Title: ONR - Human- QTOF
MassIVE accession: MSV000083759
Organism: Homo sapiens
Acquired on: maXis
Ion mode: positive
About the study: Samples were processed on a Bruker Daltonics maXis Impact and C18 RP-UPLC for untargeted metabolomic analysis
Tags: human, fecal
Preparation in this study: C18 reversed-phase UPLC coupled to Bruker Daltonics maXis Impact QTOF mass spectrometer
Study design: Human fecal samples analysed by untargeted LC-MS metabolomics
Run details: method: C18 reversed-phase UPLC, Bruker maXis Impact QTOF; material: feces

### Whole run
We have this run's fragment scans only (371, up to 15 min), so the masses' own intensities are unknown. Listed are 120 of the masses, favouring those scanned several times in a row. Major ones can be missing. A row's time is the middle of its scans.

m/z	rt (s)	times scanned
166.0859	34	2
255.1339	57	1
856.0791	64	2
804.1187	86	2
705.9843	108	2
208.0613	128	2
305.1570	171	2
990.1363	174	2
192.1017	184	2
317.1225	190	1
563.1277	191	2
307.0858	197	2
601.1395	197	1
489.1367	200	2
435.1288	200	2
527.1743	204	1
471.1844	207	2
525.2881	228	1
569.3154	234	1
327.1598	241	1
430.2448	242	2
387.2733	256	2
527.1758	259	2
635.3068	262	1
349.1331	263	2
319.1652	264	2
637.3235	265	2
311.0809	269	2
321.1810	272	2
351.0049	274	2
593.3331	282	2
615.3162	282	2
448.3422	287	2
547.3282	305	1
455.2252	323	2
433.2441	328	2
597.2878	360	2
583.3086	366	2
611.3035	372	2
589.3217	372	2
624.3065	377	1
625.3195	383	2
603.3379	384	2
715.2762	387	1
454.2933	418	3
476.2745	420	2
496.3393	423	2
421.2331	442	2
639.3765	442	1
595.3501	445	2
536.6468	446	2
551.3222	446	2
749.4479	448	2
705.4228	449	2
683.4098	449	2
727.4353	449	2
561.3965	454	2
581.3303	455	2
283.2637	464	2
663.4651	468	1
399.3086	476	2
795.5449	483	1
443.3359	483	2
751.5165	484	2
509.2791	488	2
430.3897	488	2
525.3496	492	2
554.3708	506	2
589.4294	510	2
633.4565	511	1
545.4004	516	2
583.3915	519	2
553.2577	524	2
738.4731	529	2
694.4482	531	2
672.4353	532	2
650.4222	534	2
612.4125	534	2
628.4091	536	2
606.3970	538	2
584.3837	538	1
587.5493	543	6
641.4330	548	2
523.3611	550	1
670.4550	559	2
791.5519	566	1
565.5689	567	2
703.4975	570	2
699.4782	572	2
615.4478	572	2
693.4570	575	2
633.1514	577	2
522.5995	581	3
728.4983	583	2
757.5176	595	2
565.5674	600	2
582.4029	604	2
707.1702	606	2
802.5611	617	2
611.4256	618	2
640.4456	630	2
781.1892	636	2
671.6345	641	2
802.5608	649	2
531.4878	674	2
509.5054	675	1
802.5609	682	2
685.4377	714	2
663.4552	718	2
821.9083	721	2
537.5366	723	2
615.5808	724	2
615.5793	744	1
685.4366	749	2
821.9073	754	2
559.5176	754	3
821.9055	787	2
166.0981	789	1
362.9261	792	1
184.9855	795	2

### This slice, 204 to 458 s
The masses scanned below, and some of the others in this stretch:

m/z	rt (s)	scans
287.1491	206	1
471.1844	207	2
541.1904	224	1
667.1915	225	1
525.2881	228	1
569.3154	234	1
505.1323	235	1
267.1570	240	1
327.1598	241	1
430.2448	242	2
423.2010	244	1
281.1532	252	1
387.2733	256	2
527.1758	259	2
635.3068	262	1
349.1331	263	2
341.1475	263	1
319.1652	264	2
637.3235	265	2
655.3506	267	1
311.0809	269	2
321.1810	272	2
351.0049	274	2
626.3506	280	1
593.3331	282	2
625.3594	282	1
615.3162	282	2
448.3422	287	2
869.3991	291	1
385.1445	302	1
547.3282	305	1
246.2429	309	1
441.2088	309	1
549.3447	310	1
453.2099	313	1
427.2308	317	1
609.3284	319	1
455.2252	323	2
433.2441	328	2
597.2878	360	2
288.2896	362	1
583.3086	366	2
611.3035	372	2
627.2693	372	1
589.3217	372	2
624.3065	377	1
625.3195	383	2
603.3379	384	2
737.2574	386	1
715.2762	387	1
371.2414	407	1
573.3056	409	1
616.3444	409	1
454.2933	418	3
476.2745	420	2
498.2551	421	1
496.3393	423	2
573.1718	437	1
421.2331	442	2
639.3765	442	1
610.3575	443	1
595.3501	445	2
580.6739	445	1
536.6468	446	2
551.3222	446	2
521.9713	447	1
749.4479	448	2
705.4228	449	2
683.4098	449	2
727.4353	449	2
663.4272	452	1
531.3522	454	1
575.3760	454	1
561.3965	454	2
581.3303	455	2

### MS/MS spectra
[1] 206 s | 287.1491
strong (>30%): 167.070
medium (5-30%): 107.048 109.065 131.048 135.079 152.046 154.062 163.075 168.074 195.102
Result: [M+H]+ of C14H22O6; best candidate, uncertain: COc1cc(CCCO)cc(OC)c1OC(CO)CO. Confidence 0.64. Likely class: Benzene and substituted derivatives.
Ranked candidates for C14H22O6 [M+H]+:
COc1cc(CCCO)cc(OC)c1OC(CO)CO: 64%
other: 36%

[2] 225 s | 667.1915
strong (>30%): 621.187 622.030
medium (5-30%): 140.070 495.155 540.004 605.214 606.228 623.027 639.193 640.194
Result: Precursor loses CO to 639.193, CH2O2 to 621.187.

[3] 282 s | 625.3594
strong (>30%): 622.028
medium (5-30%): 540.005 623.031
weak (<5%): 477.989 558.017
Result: Composition C34H49N4O7+; not identified further. A better scan would help confirm this. Some main peaks are unassigned, so the spectrum may be mixed.

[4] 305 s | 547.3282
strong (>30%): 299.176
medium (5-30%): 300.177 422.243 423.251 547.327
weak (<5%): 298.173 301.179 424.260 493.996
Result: C32H43N4O4+; most likely C32H42N4O4 as [M+H]+. No structure assigned. Confidence 0.80.

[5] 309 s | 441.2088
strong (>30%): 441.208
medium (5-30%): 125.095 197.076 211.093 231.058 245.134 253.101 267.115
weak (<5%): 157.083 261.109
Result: Ion formula probably C20H34NaO9+.

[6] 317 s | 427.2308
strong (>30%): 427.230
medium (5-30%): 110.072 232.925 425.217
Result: Composition C20H36NaO8+; not identified further. This ion alone may not settle the call.

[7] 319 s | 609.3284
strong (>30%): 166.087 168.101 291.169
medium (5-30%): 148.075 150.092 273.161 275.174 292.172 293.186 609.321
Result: C33H45N4O7+; most likely C33H44N4O7 as [M+H]+. No structure assigned. Confidence 0.88. Likely class: Tetrapyrroles and derivatives.
Ranked candidates for C33H44N4O7 [M+H]+:
CCC1=C(C)C(Cc2[nH]c(Cc3[nH]c(CC4NC(=O)C(C)=C4CCO)c(C)c3CCC(=O)O)c(CCC(=O)O)c2C)NC1=O: 10%
other: 90%

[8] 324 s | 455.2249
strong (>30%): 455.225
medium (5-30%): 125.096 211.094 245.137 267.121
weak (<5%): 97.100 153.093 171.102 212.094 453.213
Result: Ion formula probably C21H36NaO9+.

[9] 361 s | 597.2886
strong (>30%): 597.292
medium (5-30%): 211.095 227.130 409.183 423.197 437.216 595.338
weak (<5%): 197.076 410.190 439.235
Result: Ion formula probably C28H46NaO12+.

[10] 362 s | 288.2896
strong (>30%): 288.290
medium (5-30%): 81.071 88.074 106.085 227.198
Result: Ion formula probably C17H38NO2+. A better scan would help confirm this.

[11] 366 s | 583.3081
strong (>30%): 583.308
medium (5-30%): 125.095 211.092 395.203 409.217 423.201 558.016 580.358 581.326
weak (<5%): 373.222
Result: Ion formula probably C28H48NaO11+. This ion alone may not settle the call. Confidence 0.74.

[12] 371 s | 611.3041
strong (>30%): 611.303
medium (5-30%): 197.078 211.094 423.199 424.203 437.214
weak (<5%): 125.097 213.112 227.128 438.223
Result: Ion formula probably C29H48NaO12+.

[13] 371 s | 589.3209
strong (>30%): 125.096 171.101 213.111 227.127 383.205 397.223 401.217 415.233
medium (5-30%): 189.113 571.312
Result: Ion formula probably C29H49O12+.

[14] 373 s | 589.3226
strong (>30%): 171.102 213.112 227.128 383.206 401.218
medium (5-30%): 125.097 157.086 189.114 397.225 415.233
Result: Ion formula probably C29H49O12+.

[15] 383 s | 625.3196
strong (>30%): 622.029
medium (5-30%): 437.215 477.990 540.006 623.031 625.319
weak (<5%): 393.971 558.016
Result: Ion formula probably C30H50NaO12+. A better scan would help confirm this. Some main peaks are unassigned, so the spectrum may be mixed.

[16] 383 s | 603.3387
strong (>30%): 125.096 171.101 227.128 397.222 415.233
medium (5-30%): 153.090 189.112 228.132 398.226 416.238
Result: Ion formula probably C30H51O12+.

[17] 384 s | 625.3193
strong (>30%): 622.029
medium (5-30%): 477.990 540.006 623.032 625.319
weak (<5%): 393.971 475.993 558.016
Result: Ion formula probably C30H50NaO12+. A better scan would help confirm this. Some main peaks are unassigned, so the spectrum may be mixed.

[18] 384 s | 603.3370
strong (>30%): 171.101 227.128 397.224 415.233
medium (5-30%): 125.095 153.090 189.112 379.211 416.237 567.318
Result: Precursor loses 2 H2O to 567.318. Ion formula probably C30H51O12+.

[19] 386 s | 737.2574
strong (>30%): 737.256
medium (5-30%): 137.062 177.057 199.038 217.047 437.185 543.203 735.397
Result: [M+Na]+ of C40H42O12; a weak lead is COc1cc(C=CC(=O)OCC(Cc2ccc(O)c(OC)c2)C(COC(=O)C=Cc2ccc(O)c(OC)c2)Cc2ccc(O)c(OC)c2)ccc1O or something close to it. Confidence 0.51.
Ranked candidates for C40H42O12 [M+Na]+:
COc1cc(C=CC(=O)OCC(Cc2ccc(O)c(OC)c2)C(COC(=O)C=Cc2ccc(O)c(OC)c2)Cc2ccc(O)c(OC)c2)ccc1O: 42%
COc1ccc(C=CC(=O)OCC(Cc2ccc(O)c(OC)c2)C(COC(=O)C=Cc2ccc(O)c(OC)c2)Cc2ccc(O)c(OC)c2)cc1O: 17%
other: 41%

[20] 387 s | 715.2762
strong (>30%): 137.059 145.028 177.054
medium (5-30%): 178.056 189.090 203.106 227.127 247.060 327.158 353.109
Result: Comes out with scan 19, and together they fit one molecule, C40H42O12, as [M+Na]+ there and [M+H]+ here. So this ion is probably C40H43O12+.

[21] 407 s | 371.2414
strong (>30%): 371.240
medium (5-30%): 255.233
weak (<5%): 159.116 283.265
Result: Ion formula probably C20H35O6+. A better scan would help confirm this. Confidence 0.68.

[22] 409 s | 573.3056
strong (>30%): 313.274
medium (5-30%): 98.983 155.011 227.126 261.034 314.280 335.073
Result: Likely the lipid LPI 16:0 (C25H49O12P, [M+H]+). Confidence 0.89.

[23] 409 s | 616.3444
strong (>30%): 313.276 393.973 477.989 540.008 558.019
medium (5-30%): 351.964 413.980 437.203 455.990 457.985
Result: Composition C27H55NO12P+; not identified further. A better scan would help confirm this. Some main peaks are unassigned, so the spectrum may be mixed.

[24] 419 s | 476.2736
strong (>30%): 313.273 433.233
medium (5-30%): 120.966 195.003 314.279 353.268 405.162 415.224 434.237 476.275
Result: C21H44NO7P, [M+Na]+: LPE 16:0 or an isomer (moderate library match). The spectrum gives chain length, not branching or attachment site. Belongs to lysophosphatidylethanolamine.

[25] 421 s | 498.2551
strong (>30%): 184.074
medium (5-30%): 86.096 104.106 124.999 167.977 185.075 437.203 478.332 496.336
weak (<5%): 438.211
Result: Appears at about the same time as scan 24, and together they fit one molecule, C21H44NO7P, as [M+Na]+ there and [M+2Na-H]+ here. Without that clue: Small ions: 104.106 C5H14NO+, 86.096 C5H12N+.

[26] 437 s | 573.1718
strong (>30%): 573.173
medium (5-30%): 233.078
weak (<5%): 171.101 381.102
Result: C30H30NaO10+; most likely C30H30O10 as [M+Na]+. No structure assigned. A better scan would help confirm this. Confidence 0.83.
Ranked candidates for C30H30O10 [M+Na]+:
O=C(OCCOCCOC(=O)c1ccccc1C(=O)OCCOCCOC(=O)c1ccccc1)c1ccccc1 (in silico): 17%
other: 83%

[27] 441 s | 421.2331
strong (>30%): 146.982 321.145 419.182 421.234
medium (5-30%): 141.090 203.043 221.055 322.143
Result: C18H39NaO7P+; most likely C18H39O7P as [M+Na]+. No structure assigned. Confidence 0.95. Likely class: Organic phosphoric acids and derivatives.
Ranked candidates for C18H39O7P [M+Na]+:
Tri(butoxyethyl)phosphate, CCCCOCCOP(=O)(OCCOCCCC)OCCOCCCC: 16%
other: 84%

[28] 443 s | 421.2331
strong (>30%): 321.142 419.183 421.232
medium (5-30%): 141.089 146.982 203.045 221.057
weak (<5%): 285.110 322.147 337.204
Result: Ion formula probably C18H39NaO7P+. A better scan would help confirm this.

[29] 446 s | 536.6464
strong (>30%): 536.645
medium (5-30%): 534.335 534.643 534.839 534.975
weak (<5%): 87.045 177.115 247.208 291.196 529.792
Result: Likely inorganic or metal-containing ion. Confidence 0.80.

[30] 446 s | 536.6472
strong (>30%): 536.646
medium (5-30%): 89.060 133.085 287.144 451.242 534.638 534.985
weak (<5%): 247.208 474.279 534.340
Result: Likely inorganic or metal-containing ion. A better scan would help confirm this. Confidence 0.78.

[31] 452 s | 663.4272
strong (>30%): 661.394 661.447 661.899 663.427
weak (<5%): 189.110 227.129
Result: Composition C32H64NaO12+; not identified further. This ion alone may not settle the call. Some main peaks are unassigned, so the spectrum may be mixed.

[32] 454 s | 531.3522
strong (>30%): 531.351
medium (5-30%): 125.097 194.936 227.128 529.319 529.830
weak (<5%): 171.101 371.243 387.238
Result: Composition C28H51O9+; not identified further. A better scan would help confirm this.

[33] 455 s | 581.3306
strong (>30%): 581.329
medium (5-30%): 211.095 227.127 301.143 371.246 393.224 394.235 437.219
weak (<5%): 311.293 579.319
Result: Ion formula probably C29H50NaO10+.

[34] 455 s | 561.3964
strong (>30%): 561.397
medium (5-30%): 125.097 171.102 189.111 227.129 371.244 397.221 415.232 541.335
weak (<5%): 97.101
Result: Small ions: 125.097 C8H13O+, 97.101 C7H13+.

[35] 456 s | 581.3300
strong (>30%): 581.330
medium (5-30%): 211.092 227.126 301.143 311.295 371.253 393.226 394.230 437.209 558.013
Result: Ion formula probably C29H50NaO10+.

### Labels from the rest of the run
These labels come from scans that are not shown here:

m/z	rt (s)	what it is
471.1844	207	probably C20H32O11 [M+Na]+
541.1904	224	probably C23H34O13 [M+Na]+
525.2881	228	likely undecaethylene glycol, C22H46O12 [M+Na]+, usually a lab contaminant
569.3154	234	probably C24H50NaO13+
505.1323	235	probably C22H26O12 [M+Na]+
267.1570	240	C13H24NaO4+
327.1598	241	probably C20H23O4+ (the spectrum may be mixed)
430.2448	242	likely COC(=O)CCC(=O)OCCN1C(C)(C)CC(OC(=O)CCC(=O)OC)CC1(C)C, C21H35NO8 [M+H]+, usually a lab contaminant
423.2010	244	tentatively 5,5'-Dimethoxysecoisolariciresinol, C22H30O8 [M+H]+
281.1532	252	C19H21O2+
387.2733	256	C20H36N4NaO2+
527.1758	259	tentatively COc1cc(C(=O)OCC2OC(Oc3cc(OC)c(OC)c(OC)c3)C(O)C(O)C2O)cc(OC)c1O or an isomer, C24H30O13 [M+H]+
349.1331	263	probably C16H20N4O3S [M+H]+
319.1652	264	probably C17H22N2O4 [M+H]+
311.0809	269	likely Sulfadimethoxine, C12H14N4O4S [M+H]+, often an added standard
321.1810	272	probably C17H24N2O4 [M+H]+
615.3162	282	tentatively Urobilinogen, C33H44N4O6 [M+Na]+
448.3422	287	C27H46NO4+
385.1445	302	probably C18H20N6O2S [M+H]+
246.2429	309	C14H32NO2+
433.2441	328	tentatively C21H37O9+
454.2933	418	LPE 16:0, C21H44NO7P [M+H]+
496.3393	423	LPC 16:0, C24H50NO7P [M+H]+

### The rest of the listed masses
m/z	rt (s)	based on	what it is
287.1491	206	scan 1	tentatively COc1cc(CCCO)cc(OC)c1OC(CO)CO, C14H22O6 [M+H]+
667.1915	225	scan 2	unknown
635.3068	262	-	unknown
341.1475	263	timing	probably [M+Na]+ of the molecule that gives 319.1652 (C17H22N2O4)
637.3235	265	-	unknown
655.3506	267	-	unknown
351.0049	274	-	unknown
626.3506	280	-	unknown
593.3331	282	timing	probably [M+H]+ of the molecule that gives 615.3162 (tentatively Urobilinogen)
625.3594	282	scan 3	probably C34H49N4O7+ (the spectrum may be mixed)
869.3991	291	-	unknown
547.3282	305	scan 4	probably C32H42N4O4 [M+H]+
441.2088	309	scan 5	tentatively C20H34NaO9+
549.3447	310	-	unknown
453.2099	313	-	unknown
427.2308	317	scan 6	probably C20H36NaO8+
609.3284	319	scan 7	probably C33H44N4O7 [M+H]+
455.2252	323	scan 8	tentatively C21H36NaO9+
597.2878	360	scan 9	tentatively C28H46NaO12+
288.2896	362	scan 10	tentatively C17H38NO2+
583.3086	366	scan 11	tentatively C28H48NaO11+
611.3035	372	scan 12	tentatively C29H48NaO12+
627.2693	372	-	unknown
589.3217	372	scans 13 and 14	tentatively C29H49O12+
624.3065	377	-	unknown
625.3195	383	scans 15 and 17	tentatively C30H50NaO12+ (the spectrum may be mixed)
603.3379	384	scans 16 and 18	tentatively C30H51O12+
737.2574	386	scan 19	tentatively COc1cc(C=CC(=O)OCC(Cc2ccc(O)c(OC)c2)C(COC(=O)C=Cc2ccc(O)c(OC)c2)Cc2ccc(O)c(OC)c2)ccc1O or an isomer, C40H42O12 [M+Na]+
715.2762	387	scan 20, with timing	probably [M+H]+ of the molecule that gives 737.2574 (C40H42O12)
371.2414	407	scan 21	tentatively C20H35O6+
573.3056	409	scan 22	likely LPI 16:0, C25H49O12P [M+H]+
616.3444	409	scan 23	probably C27H55NO12P+ (the spectrum may be mixed)
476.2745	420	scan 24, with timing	probably [M+Na]+ of the molecule that gives 454.2933 (LPE 16:0)
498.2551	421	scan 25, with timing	probably [M+2Na-H]+ of the molecule that gives 454.2933 (LPE 16:0)
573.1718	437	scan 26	probably C30H30O10 [M+Na]+
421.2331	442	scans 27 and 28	probably C18H39O7P [M+Na]+
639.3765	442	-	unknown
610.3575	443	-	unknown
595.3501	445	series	likely an ethoxylated polymer, one of a series with steps of C2H4O
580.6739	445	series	likely an ethoxylated polymer, one of a series with steps of C2H4O
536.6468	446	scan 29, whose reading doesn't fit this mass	likely an ethoxylated polymer, one of a series with steps of C2H4O
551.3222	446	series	likely an ethoxylated polymer, one of a series with steps of C2H4O
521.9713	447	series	likely an ethoxylated polymer, one of a series with steps of C2H4O
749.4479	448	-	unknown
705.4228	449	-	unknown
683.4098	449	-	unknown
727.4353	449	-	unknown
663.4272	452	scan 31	probably C32H64NaO12+ (the spectrum may be mixed)
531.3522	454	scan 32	probably C28H51O9+
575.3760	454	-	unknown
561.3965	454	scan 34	unknown
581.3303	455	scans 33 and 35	tentatively C29H50NaO10+

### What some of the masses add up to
- At 264 s, 2 masses probably come from one molecule, C17H22N2O4: 319.1652 [M+H]+ and 341.1475 [M+Na]+.
- At 282 s, 2 masses probably come from one molecule, tentatively Urobilinogen (C33H44N4O6): 615.3162 [M+Na]+ and 593.3331 [M+H]+.
- At 386 s, 2 masses probably come from one molecule, tentatively COc1cc(C=CC(=O)OCC(Cc2ccc(O)c(OC)c2)C(COC(=O)C=Cc2ccc(O)c(OC)c2)Cc2ccc(O)c(OC)c2)ccc1O or an isomer (C40H42O12): 737.2574 [M+Na]+ and 715.2762 [M+H]+.
- At 418 s, 3 masses probably come from one molecule, LPE 16:0 (C21H44NO7P): 454.2933 [M+H]+, 476.2745 [M+Na]+ and 498.2551 [M+2Na-H]+.